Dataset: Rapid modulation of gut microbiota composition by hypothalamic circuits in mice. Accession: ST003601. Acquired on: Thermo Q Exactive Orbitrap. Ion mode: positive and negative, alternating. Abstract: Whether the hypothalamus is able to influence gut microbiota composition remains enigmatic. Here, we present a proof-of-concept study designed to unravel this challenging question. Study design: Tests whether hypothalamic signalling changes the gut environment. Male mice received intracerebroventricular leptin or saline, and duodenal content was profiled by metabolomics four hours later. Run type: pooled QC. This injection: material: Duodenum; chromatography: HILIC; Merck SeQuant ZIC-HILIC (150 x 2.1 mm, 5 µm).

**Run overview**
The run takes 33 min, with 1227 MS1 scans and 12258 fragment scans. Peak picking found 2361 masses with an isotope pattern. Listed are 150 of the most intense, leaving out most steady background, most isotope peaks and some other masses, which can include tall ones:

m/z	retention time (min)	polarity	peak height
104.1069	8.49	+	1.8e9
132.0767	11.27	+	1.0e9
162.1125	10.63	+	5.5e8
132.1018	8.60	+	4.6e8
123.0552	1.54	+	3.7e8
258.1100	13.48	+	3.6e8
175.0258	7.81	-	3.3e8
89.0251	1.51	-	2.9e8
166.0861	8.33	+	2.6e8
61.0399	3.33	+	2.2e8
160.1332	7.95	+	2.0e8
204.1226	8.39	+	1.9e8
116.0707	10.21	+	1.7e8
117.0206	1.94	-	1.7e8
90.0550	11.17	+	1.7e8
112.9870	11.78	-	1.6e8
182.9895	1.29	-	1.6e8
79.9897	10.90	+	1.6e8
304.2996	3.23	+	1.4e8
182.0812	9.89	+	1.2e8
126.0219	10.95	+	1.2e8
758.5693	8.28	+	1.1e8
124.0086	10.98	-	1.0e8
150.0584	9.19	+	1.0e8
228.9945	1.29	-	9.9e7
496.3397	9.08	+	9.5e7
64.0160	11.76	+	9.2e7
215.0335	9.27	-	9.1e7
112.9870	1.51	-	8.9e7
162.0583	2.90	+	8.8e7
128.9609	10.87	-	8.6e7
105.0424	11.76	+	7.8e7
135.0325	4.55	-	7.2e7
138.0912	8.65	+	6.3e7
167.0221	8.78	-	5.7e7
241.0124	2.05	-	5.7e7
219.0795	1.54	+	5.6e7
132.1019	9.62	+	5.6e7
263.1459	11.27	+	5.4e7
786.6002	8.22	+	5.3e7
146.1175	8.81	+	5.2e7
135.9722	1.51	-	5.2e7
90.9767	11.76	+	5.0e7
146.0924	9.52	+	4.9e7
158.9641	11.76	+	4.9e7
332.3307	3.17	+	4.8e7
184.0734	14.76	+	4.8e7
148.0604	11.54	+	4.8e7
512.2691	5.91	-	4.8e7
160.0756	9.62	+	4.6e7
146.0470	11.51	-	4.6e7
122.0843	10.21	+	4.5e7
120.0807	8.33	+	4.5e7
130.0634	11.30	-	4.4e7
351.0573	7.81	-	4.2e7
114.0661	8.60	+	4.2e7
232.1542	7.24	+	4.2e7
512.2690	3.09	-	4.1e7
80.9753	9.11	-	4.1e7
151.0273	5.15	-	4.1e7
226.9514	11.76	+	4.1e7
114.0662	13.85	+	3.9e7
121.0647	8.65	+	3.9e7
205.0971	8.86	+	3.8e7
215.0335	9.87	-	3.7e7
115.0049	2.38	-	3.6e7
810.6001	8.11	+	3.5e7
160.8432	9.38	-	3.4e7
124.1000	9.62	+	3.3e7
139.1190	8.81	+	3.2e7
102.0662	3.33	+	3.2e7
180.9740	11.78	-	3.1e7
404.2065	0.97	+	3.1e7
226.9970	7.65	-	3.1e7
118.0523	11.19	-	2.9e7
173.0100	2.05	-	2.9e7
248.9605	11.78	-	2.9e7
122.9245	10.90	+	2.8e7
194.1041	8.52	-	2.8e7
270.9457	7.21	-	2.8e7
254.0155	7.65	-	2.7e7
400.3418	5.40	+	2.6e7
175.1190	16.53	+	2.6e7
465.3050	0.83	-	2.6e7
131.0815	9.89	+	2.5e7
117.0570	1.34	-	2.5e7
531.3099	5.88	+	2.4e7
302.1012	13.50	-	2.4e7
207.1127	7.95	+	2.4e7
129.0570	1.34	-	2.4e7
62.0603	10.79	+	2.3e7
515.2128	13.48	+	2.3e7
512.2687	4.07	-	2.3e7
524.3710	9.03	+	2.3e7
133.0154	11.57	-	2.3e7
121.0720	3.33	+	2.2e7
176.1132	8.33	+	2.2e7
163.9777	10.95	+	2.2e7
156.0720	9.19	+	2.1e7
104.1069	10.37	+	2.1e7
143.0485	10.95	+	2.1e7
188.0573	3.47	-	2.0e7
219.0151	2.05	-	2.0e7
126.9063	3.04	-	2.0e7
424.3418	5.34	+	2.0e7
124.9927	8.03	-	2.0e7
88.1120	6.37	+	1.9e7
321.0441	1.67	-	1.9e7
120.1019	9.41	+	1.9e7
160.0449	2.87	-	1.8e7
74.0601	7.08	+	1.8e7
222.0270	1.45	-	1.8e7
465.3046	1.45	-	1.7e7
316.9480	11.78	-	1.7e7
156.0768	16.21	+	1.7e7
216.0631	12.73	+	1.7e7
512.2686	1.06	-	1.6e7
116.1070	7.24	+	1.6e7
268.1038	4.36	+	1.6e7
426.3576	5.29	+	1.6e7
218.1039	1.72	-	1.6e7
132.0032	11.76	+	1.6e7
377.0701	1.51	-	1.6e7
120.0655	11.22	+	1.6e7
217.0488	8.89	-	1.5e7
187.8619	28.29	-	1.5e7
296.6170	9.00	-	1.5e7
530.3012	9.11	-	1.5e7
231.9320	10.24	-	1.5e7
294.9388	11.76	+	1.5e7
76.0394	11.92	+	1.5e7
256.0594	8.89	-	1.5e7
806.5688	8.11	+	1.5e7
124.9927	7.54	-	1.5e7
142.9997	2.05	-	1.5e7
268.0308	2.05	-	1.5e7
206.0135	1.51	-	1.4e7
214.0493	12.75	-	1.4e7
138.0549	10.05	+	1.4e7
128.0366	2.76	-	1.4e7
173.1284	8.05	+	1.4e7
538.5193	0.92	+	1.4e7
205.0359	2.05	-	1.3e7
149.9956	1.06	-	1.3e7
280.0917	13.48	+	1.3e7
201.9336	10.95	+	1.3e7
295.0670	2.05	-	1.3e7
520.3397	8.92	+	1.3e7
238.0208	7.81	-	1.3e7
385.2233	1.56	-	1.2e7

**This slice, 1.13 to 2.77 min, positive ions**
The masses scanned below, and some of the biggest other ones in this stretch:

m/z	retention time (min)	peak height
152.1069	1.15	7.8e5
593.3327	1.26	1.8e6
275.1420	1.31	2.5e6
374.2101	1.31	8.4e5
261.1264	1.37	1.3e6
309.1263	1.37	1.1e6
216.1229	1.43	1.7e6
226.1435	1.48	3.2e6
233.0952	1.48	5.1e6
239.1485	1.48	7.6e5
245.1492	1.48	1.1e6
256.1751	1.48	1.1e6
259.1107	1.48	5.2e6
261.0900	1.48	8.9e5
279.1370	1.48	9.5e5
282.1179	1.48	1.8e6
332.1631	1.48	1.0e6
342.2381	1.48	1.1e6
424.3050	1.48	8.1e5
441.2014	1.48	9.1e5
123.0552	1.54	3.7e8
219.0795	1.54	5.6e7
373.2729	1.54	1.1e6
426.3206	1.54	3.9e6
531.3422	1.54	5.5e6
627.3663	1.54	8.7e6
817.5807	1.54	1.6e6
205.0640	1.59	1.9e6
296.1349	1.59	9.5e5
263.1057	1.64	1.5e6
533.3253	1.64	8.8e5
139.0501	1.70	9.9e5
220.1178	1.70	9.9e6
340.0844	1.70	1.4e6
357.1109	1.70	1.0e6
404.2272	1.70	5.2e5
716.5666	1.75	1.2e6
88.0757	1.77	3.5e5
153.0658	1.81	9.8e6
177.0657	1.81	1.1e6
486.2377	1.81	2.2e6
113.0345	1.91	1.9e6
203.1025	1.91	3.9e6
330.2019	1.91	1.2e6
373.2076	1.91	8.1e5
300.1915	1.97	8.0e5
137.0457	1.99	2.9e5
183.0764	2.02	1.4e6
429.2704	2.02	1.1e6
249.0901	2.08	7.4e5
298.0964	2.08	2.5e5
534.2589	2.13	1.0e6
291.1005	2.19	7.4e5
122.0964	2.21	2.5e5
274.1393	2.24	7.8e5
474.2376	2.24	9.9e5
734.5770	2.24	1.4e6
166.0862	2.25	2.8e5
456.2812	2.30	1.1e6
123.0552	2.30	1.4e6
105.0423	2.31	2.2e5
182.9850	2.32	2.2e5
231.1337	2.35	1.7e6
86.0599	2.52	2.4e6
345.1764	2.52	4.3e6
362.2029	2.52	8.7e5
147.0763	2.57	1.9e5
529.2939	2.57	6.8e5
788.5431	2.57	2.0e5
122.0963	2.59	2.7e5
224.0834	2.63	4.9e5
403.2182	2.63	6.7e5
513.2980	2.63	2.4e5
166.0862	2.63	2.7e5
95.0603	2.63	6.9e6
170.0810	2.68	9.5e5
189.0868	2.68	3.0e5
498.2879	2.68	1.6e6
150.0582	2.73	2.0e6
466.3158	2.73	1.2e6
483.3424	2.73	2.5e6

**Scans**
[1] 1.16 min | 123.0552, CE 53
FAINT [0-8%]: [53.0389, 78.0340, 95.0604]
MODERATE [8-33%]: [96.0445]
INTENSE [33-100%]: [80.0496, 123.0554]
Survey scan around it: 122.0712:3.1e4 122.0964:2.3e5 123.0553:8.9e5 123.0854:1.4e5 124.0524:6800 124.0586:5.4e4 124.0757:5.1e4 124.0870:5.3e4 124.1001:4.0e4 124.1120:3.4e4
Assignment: [M+H]+ of C6H6N2O; probably Nicotinamide, NC(=O)c1cccnc1 or a near isomer. (p = 0.78).
Fragment ions:
- m/z 123.0554 C6H7N2O+ precursor
- m/z 96.0445 C5H6NO+ (HCN lost)
- m/z 95.0604 C5H7N2+ (CO lost)
- m/z 80.0496 C5H6N+ (HNCO lost)
- m/z 78.0340 C5H4N+ (CH3NO lost)
- m/z 53.0389 C4H5+ (C2H2N2O lost)
Possible structures for C6H6N2O [M+H]+ (probability):
- Nicotinamide, NC(=O)c1cccnc1: 46%
- not listed: 54%

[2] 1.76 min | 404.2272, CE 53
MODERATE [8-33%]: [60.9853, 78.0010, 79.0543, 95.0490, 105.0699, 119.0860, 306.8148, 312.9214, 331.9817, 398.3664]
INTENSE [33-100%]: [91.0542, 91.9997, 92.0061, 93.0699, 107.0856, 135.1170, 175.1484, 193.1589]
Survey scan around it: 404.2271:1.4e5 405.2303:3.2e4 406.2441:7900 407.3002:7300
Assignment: C19H34NO8+; most likely C19H30O8 as [M+NH4]+. No structure assigned. (p = 0.89).
Fragment ions:
- m/z 193.1589 C13H21O+
- m/z 175.1484 C13H19+
- m/z 135.1170 C10H15+
- m/z 119.0860 C9H11+
- m/z 107.0856 C8H11+
- m/z 105.0699 C8H9+
- m/z 95.0490 C6H7O+
- m/z 93.0699 C7H9+
- m/z 91.0542 C7H7+
- m/z 79.0543 C6H7+

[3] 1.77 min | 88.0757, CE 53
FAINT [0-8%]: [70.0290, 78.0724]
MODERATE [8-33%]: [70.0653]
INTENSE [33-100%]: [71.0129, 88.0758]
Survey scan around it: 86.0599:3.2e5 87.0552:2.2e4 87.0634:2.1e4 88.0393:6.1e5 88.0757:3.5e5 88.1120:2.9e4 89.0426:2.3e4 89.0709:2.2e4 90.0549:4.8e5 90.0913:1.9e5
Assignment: Tentative composition C4H10NO+. A better scan would help confirm this. The spectrum may be mixed.

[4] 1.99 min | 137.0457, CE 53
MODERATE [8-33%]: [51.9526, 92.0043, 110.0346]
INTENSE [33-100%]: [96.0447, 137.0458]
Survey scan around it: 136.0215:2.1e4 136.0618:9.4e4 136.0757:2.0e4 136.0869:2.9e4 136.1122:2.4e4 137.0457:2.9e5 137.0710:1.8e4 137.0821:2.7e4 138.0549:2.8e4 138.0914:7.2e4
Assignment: Tentative composition C5H5N4O+.

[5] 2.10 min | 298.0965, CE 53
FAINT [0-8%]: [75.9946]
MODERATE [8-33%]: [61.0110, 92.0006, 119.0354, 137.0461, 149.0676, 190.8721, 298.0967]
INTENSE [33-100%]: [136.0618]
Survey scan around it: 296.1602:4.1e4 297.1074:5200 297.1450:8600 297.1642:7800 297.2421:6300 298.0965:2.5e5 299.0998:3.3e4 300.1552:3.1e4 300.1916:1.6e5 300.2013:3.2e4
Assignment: [M+H]+ of C11H15N5O3S, probably 5'-methylthioadenosine, CSCC1OC(n2cnc3c(N)ncnc32)C(O)C1O. (p = 0.90). Class: 5'-deoxyribonucleosides.
Fragment ions:
- m/z 298.0967 C11H16N5O3S+ precursor
- m/z 137.0461 C5H5N4O+
- m/z 136.0618 C5H6N5+ protonated adenine
- m/z 119.0354 C5H3N4+
- m/z 92.0006 C4N2O+•
- m/z 61.0110 C2H5S+
Possible structures for C11H15N5O3S [M+H]+ (probability):
- 5'-methylthioadenosine, CSCC1OC(n2cnc3c(N)ncnc32)C(O)C1O: 90%
- not listed: 10%

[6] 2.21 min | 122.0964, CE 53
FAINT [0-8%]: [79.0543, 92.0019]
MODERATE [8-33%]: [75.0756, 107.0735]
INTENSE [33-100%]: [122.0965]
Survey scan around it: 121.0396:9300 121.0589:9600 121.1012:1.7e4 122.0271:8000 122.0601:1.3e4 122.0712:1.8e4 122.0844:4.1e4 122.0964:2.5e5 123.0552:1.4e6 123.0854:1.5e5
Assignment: C8H12N+; most likely C8H11N as [M+H]+. No structure assigned.

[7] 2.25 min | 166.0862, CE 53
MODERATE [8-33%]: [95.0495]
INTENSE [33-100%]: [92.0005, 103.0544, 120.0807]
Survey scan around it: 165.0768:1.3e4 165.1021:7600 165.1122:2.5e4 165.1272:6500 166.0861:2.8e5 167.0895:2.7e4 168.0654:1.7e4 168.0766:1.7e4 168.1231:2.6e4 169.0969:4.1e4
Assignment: C9H12NO2+; most likely C9H11NO2 as [M+H]+. No structure assigned. (p = 0.81).
Fragment ions:
- m/z 120.0807 C8H10N+ (CH2O2 lost)
- m/z 103.0544 C8H7+ (CH5NO2 lost)
- m/z 95.0495 C6H7O+ (C3H5NO lost)
Possible structures for C9H11NO2 [M+H]+ (probability):
- Phenylalanine, NC(Cc1ccccc1)C(=O)O: 34%
- not listed: 66%

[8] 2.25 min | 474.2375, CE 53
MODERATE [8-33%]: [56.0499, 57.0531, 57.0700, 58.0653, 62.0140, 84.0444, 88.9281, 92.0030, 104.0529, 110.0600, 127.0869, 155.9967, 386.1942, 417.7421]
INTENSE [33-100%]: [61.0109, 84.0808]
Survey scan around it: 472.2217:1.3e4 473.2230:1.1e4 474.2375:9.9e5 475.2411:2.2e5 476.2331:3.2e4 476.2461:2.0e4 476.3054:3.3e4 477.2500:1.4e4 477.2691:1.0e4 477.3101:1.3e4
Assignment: Ranked ion formulas (unconfirmed): C26H34F2N3OS+, score 0.50. Small ions: 127.0869 C6H11N2O+, 110.0600 C6H8NO+, 84.0808 C5H10N+, 84.0444 C4H6NO+, 58.0653 C3H8N+, 57.0700 C4H9+, 56.0499 C3H6N+. Commonly read as 84.0808 (lysine or pipecolate immonium), though other structures fit.

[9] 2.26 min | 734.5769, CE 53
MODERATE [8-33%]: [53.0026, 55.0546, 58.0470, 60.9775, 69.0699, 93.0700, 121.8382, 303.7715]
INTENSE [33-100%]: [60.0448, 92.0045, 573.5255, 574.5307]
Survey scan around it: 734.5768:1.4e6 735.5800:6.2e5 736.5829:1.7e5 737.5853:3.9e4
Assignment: Tentative composition C40H80NO10+. A better scan would help confirm this.

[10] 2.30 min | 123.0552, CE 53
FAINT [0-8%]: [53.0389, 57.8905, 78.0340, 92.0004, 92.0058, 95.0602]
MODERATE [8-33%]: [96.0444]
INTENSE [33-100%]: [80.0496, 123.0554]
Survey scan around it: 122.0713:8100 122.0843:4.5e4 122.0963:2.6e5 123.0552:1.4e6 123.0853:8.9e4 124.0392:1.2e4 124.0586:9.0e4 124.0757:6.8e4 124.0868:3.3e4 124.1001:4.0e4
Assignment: [M+H]+ of C6H6N2O; probably Nicotinamide, NC(=O)c1cccnc1 or a near isomer. (p = 0.76). Class: Pyridines and derivatives.
Fragment ions:
- m/z 123.0554 C6H7N2O+ precursor
- m/z 96.0444 C5H6NO+ (HCN lost)
- m/z 95.0602 C5H7N2+ (CO lost)
- m/z 80.0496 C5H6N+ (HNCO lost)
- m/z 78.0340 C5H4N+ (CH3NO lost)
- m/z 53.0389 C4H5+ (C2H2N2O lost)
Possible structures for C6H6N2O [M+H]+ (probability):
- Nicotinamide, NC(=O)c1cccnc1: 45%
- not listed: 55%

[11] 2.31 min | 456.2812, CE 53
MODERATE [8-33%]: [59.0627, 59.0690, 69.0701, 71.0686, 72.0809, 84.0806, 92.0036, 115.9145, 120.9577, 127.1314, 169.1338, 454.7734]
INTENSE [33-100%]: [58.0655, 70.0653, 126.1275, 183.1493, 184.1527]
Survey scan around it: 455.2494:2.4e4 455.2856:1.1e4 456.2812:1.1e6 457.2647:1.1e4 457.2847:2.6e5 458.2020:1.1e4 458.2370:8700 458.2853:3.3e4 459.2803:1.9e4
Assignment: Ranked ion formulas (unconfirmed): C21H38N5O6+, score 0.39. Small ions: 169.1338 C9H17N2O+, 126.1275 C8H16N+, 84.0806 C5H10N+, 72.0809 C4H10N+, 70.0653 C4H8N+, 69.0701 C5H9+, 58.0655 C3H8N+. Commonly read as 84.0806 (lysine or pipecolate immonium), 70.0653 (proline immonium), though other structures fit.

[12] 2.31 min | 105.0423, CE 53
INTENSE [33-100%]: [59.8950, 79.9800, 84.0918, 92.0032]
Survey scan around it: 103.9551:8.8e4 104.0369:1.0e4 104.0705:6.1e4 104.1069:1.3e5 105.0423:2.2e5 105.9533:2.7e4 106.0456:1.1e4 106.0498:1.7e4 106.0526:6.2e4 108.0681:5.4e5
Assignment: Composition C4H6N2Na+; not identified further. Another ion of the same compound would help confirm this. Much of the strong signal is not assigned to this ion.

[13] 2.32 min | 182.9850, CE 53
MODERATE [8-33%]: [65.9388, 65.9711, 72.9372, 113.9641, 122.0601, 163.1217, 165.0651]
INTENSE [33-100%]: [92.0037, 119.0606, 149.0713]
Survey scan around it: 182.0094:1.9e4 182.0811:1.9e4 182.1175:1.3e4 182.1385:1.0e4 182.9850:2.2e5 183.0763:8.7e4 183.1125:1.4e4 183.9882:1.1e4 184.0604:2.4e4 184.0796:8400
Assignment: Reads as inorganic or metal-containing ion. A better scan would help confirm this. (p = 0.78)

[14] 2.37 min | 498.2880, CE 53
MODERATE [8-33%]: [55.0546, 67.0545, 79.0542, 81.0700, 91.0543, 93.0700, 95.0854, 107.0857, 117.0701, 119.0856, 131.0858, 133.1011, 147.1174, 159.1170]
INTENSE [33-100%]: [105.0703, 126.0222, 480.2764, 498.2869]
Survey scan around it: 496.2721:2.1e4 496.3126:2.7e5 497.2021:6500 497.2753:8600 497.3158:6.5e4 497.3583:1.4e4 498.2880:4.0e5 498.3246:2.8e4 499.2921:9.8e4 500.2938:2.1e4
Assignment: [M+H-H2O]+ of C26H45NO7S; probably Taurocholic acid, CC(CCC(=O)NCCS(=O)(=O)O)C1CCC2C3C(O)CC4CC(O)CCC4(C)C3CC(O)C12C or a near isomer. (p = 0.81).
Fragment ions:
- m/z 498.2869 C26H44NO6S+ precursor
- m/z 159.1170 C12H15+
- m/z 147.1174 C11H15+
- m/z 133.1011 C10H13+
- m/z 131.0858 C10H11+
- m/z 126.0222 C2H8NO3S+
- m/z 119.0856 C9H11+
- m/z 117.0701 C9H9+
- m/z 107.0857 C8H11+
- m/z 105.0703 C8H9+
- m/z 95.0854 C7H11+
- m/z 93.0700 C7H9+
- m/z 91.0543 C7H7+
- m/z 81.0700 C6H9+
- m/z 79.0542 C6H7+
- m/z 67.0545 C5H7+
- m/z 55.0546 C4H7+
Possible structures for C26H45NO7S [M+H-H2O]+ (probability):
- Taurocholic acid, CC(CCC(=O)NCCS(=O)(=O)O)C1CCC2C3C(O)CC4CC(O)CCC4(C)C3CC(O)C12C: 20%
- CC(CCC(=O)O)C1CCC2C3C(O)CC4CC(NCCS(=O)(=O)O)CCC4(C)C3CC(O)C12C: 3%
- not listed: 77%

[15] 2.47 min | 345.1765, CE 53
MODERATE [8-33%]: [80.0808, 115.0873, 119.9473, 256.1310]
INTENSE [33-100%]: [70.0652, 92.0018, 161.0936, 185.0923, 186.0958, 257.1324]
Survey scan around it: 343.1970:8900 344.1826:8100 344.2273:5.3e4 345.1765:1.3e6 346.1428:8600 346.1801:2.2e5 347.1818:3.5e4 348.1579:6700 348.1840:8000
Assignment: Composition C14H25N4O6+; not identified further.

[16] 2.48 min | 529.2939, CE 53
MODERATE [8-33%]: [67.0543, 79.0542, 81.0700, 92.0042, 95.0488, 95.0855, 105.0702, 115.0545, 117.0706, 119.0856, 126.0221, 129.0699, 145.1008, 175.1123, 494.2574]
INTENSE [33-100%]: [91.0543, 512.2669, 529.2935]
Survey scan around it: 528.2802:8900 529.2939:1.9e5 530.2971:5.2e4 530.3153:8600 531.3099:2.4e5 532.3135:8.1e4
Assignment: Tentative composition C26H45N2O7S+. The call may need more than this one scan. (p = 0.71).
Fragment ions:
- m/z 529.2935 C26H45N2O7S+ precursor
- m/z 512.2669 C26H42NO7S+ (NH3 lost)
- m/z 494.2574 C26H40NO6S+ (H2O + NH3 lost)
- m/z 175.1123 C12H15O+
- m/z 145.1008 C11H13+
- m/z 129.0699 C10H9+
- m/z 126.0221 C2H8NO3S+
- m/z 119.0856 C9H11+
- m/z 117.0706 C9H9+
- m/z 115.0545 C9H7+
- m/z 105.0702 C8H9+
- m/z 95.0855 C7H11+
- m/z 95.0488 C6H7O+
- m/z 91.0543 C7H7+
- m/z 81.0700 C6H9+
- m/z 79.0542 C6H7+
- m/z 67.0543 C5H7+

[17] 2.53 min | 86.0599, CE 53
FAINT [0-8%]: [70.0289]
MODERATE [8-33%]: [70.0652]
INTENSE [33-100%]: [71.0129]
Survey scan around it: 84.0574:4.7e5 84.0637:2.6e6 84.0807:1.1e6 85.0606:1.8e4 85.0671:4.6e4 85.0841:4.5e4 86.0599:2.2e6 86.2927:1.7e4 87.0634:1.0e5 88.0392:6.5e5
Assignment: Tentative composition C4H8NO+. Much of the strong signal is not assigned to this ion.

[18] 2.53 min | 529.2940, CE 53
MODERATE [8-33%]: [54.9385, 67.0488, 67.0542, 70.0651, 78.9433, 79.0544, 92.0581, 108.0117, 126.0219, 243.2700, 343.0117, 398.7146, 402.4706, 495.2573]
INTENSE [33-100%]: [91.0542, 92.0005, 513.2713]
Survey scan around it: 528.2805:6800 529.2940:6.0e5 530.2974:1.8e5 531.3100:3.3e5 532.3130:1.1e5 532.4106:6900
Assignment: Small ions: 91.0542 C7H7+, 79.0544 C6H7+, 70.0651 C4H8N+, 67.0542 C5H7+. Commonly read as 91.0542 (benzyl or tropylium), though other structures fit.

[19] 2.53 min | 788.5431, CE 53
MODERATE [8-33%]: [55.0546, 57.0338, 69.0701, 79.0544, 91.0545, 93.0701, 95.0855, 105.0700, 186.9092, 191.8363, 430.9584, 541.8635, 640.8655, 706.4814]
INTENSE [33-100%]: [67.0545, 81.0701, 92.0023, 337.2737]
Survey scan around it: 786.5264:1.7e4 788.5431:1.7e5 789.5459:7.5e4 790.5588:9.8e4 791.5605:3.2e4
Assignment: Probably PS 36:2, C42H78NO10P, as [M+H]+. (p = 0.80).
Fragment ions:
- m/z 706.4814 C40H69NO7P+
- m/z 337.2737 C21H37O3+
- m/z 105.0700 C8H9+
- m/z 95.0855 C7H11+
- m/z 93.0701 C7H9+
- m/z 91.0545 C7H7+
- m/z 81.0701 C6H9+
- m/z 79.0544 C6H7+
- m/z 69.0701 C5H9+
- m/z 67.0545 C5H7+
- m/z 57.0338 C3H5O+
- m/z 55.0546 C4H7+

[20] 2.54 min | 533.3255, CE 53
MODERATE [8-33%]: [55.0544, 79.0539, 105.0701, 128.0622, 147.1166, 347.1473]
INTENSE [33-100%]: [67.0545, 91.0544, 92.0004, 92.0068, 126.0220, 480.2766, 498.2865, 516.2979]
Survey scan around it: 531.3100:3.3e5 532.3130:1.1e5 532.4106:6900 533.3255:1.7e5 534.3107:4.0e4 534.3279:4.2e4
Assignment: Composition C26H49N2O7S+; not identified further. (p = 1.00). Class: Steroids and steroid derivatives.
Fragment ions:
- m/z 147.1166 C11H15+
- m/z 128.0622 C10H8+•
- m/z 126.0220 C2H8NO3S+
- m/z 105.0701 C8H9+
- m/z 92.0004 C4N2O+•
- m/z 91.0544 C7H7+
- m/z 79.0539 C6H7+
- m/z 67.0545 C5H7+
- m/z 55.0544 C4H7+

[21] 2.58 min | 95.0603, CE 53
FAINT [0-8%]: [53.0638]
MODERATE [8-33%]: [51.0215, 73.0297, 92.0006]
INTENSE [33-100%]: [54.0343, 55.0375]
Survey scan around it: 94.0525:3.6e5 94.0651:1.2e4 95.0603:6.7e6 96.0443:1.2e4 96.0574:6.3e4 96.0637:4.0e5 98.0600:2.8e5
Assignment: Composition C5H7N2+; not identified further. Much of the strong signal is not assigned to this ion.

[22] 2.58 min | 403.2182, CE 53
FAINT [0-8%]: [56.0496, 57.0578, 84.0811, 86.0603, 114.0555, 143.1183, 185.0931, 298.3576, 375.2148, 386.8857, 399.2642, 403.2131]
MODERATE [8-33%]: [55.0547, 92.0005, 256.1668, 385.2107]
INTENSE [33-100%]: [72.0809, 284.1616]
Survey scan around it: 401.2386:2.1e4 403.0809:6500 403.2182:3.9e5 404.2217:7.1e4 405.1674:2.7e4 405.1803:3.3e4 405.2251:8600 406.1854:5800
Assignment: C17H31N4O7+; most likely C17H30N4O7 as [M+H]+. No structure assigned. (p = 0.81). Class: Carboxylic acids and derivatives.
Fragment ions:
- m/z 284.1616 C13H22N3O4+
- m/z 185.0931 C8H13N2O3+
- m/z 143.1183 C7H15N2O+
- m/z 114.0555 C5H8NO2+
- m/z 92.0005 C4N2O+•
- m/z 86.0603 C4H8NO+
- m/z 84.0811 C5H10N+
- m/z 72.0809 C4H10N+
- m/z 56.0496 C3H6N+
- m/z 55.0547 C4H7+

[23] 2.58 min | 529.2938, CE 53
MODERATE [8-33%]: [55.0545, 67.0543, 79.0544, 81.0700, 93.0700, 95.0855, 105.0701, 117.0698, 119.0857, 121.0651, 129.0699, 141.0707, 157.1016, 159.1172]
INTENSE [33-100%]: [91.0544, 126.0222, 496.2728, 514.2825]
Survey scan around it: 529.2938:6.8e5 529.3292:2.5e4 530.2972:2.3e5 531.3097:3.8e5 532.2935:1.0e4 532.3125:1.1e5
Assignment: Ranked ion formulas (unconfirmed): C26H45N2O7S+, score 0.71. Under C26H45N2O7S+: assigned product ions: 159.1172 C12H15+, 157.1016 C12H13+, 141.0707 C11H9+, 129.0699 C10H9+, 126.0222 C2H8NO3S+, 121.0651 C8H9O+, 119.0857 C9H11+, 117.0698 C9H9+, 105.0701 C8H9+, 95.0855 C7H11+, 93.0700 C7H9+, 91.0544 C7H7+, 81.0700 C6H9+, 79.0544 C6H7+, 67.0543 C5H7+, 55.0545 C4H7+.

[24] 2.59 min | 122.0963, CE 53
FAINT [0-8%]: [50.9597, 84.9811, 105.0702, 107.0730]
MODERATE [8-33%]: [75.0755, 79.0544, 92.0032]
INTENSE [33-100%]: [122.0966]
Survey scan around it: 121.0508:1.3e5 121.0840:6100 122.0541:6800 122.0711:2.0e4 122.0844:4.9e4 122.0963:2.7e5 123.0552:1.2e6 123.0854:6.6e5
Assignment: C8H12N+; most likely C8H11N as [M+H]+. No structure assigned.

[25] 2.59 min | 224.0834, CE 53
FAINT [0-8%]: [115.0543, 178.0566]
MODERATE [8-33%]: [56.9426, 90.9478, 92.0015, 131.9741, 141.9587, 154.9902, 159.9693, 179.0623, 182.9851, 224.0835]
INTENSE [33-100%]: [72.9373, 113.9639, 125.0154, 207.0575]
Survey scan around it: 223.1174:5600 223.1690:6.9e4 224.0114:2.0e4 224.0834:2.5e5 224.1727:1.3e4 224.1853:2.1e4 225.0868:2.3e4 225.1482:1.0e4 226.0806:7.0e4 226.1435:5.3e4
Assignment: Composition C12H15ClNO+; not identified further. Much of the strong signal is not assigned to this ion.

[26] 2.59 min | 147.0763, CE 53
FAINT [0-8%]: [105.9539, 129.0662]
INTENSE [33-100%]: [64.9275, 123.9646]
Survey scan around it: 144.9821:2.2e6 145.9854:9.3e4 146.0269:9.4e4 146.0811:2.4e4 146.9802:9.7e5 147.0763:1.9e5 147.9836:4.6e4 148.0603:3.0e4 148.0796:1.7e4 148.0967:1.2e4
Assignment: Composition C5H11N2O3+; not identified further. Much of the strong signal is not assigned to this ion. The spectrum may be mixed.

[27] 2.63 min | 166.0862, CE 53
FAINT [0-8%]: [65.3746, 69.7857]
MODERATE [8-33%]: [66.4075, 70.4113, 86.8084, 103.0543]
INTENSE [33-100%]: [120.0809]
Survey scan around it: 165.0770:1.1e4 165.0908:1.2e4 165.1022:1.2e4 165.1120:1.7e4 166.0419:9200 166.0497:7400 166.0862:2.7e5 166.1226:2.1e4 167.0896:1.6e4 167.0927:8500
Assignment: [M+H]+ of C9H11NO2, probably Phenylalanine, NC(Cc1ccccc1)C(=O)O. A better scan would help confirm this. (p = 0.89).
Fragment ions:
- m/z 120.0809 C8H10N+ phenylalanine immonium
- m/z 103.0543 C8H7+ (CH5NO2 lost)
Possible structures for C9H11NO2 [M+H]+ (probability):
- Phenylalanine, NC(Cc1ccccc1)C(=O)O: 89%
- not listed: 11%

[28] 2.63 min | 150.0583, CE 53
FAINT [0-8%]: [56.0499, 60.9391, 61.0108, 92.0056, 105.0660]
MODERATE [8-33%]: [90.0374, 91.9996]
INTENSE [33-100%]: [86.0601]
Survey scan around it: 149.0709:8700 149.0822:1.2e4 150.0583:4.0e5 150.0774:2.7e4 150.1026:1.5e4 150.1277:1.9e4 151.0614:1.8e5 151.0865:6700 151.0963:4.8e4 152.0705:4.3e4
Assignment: Small ions: 86.0601 C4H8NO+.

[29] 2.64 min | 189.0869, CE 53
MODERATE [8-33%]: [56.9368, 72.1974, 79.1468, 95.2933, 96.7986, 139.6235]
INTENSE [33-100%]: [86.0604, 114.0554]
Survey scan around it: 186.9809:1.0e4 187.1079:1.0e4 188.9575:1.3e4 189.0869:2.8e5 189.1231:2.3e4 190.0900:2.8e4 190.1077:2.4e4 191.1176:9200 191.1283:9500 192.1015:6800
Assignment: C7H13N2O4+; most likely C7H12N2O4 as [M+H]+. No structure assigned. (p = 0.74). Class: Carboxylic acids and derivatives.
Fragment ions:
- m/z 114.0554 C5H8NO2+ (C2H5NO2 lost)
- m/z 86.0604 C4H8NO+
Possible structures for C7H12N2O4 [M+H]+ (probability):
- 2-[[2-[acetyl(methyl)amino]acetyl]amino]acetic acid, CC(=O)N(C)CC(=O)NCC(=O)O: 27%
- glycyl-hydroxyproline, NCC(=O)N1CC(O)CC1C(=O)O: 5%
- not listed: 68%

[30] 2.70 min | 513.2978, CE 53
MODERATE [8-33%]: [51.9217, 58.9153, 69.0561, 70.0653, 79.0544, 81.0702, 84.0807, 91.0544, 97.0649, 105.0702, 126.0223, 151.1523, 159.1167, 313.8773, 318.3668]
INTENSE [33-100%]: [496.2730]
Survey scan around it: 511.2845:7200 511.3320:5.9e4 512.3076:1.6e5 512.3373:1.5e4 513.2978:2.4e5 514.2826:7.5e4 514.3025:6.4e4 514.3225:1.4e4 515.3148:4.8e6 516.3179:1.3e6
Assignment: Ranked ion formulas (unconfirmed): C26H45N2O6S+, score 0.15. Neutral losses: NH3 to 496.2730. Small ions: 159.1167 C12H15+, 105.0702 C8H9+, 97.0649 C6H9O+, 91.0544 C7H7+, 84.0807 C5H10N+, 81.0702 C6H9+, 79.0544 C6H7+, 70.0653 C4H8N+. Commonly read as 91.0544 (benzyl or tropylium), 70.0653 (proline immonium), though other structures fit.

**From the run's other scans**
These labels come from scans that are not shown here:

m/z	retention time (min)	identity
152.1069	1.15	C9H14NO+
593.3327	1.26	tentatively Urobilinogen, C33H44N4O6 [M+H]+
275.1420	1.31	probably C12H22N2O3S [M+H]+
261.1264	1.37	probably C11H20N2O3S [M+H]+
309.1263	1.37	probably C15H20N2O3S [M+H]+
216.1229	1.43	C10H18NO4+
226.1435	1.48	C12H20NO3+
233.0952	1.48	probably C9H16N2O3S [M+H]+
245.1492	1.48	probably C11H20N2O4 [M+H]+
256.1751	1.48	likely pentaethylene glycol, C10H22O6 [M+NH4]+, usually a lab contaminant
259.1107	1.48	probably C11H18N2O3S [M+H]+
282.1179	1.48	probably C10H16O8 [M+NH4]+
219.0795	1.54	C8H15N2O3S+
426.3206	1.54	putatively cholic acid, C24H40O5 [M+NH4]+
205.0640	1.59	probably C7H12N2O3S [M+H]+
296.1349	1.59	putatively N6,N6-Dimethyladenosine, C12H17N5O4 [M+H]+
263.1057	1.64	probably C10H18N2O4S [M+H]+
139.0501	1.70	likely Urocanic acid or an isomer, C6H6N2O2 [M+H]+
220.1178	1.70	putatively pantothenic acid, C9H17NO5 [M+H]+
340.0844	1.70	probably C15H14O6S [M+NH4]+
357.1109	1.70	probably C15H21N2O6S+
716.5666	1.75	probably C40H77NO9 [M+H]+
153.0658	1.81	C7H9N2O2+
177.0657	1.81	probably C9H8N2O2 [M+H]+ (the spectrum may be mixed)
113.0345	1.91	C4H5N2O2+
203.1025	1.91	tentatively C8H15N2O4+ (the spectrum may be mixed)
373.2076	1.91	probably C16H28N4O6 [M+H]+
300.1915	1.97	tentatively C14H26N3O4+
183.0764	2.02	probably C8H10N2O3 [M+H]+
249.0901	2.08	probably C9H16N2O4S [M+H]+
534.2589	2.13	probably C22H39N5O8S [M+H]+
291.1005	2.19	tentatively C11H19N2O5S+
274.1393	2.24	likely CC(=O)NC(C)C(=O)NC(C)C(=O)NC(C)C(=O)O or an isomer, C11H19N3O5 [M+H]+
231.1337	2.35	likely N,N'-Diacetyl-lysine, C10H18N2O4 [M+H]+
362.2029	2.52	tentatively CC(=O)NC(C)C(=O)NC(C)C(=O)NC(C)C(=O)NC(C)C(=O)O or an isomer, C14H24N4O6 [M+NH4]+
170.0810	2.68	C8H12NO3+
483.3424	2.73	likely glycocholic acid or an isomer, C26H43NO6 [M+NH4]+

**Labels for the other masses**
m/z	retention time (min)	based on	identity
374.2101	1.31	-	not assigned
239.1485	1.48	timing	probably [M+H]+ of the molecule that gives 256.1751 (likely pentaethylene glycol), usually a lab contaminant
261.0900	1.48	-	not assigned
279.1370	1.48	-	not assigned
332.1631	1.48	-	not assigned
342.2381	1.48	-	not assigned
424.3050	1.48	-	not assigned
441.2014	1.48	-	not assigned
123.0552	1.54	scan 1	likely Nicotinamide or an isomer, C6H6N2O [M+H]+
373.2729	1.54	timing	probably [M+H-2H2O]+ of the molecule that gives 426.3206 (putatively cholic acid)
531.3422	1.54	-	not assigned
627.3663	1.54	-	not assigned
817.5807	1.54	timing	probably [2M+H]+ of the molecule that gives 426.3206 (putatively cholic acid)
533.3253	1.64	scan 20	C26H49N2O7S+
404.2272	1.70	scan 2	probably C19H30O8 [M+NH4]+
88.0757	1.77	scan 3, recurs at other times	tentatively C4H10NO+ (the spectrum may be mixed) (perhaps background, or a peak's tail)
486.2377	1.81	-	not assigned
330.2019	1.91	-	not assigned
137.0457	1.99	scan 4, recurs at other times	tentatively C5H5N4O+ (perhaps background, or a peak's tail)
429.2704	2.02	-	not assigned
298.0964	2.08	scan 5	likely 5'-methylthioadenosine, C11H15N5O3S [M+H]+
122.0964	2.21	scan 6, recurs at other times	probably C8H11N [M+H]+ (perhaps background, or a peak's tail)
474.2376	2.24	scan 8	not assigned
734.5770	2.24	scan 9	tentatively C40H80NO10+
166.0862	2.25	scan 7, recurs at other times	probably C9H11NO2 [M+H]+ (perhaps background, or a peak's tail)
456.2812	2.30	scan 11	not assigned
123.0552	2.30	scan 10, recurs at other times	likely Nicotinamide or an isomer, C6H6N2O [M+H]+ (perhaps background, or a peak's tail)
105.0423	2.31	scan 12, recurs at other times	probably C4H6N2Na+ (the spectrum may be mixed) (perhaps background, or a peak's tail)
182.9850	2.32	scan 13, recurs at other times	probably an inorganic or metal-containing ion (perhaps background, or a peak's tail)
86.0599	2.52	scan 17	tentatively C4H8NO+ (the spectrum may be mixed)
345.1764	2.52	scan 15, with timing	probably [M+H]+ of the molecule that gives 362.2029 (C14H24N4O6)
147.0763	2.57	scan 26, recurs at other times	probably C5H11N2O3+ (the spectrum may be mixed) (perhaps background, or a peak's tail)
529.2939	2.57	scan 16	tentatively C26H45N2O7S+
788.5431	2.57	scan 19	likely PS 36:2, C42H78NO10P [M+H]+
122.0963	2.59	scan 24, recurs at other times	probably C8H11N [M+H]+ (perhaps background, or a peak's tail)
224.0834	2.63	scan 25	probably C12H15ClNO+ (the spectrum may be mixed)
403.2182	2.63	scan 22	probably C17H30N4O7 [M+H]+
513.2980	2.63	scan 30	not assigned
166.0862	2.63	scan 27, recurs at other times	likely Phenylalanine, C9H11NO2 [M+H]+ (perhaps background, or a peak's tail)
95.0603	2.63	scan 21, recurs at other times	probably C5H7N2+ (the spectrum may be mixed) (perhaps background, or a peak's tail)
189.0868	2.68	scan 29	probably C7H12N2O4 [M+H]+
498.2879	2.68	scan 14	likely Taurocholic acid or an isomer, C26H45NO7S [M+H-H2O]+
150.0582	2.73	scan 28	not assigned
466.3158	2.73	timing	probably [M+H]+ of the molecule that gives 483.3424 (likely glycocholic acid or an isomer)

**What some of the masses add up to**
- At 1.48 min, 2 masses probably come from one molecule, likely pentaethylene glycol (C10H22O6), usually a lab contaminant: 256.1751 [M+NH4]+ and 239.1485 [M+H]+.
- At 1.54 min, 3 masses probably come from one molecule, putatively cholic acid (C24H40O5): 426.3206 [M+NH4]+, 373.2729 [M+H-2H2O]+ and 817.5807 [2M+H]+.
- At 2.52 min, 2 masses probably come from one molecule, tentatively CC(=O)NC(C)C(=O)NC(C)C(=O)NC(C)C(=O)NC(C)C(=O)O or an isomer (C14H24N4O6): 362.2029 [M+NH4]+ and 345.1764 [M+H]+.
- At 2.73 min, 2 masses probably come from one molecule, likely glycocholic acid or an isomer (C26H43NO6): 483.3424 [M+NH4]+ and 466.3158 [M+H]+.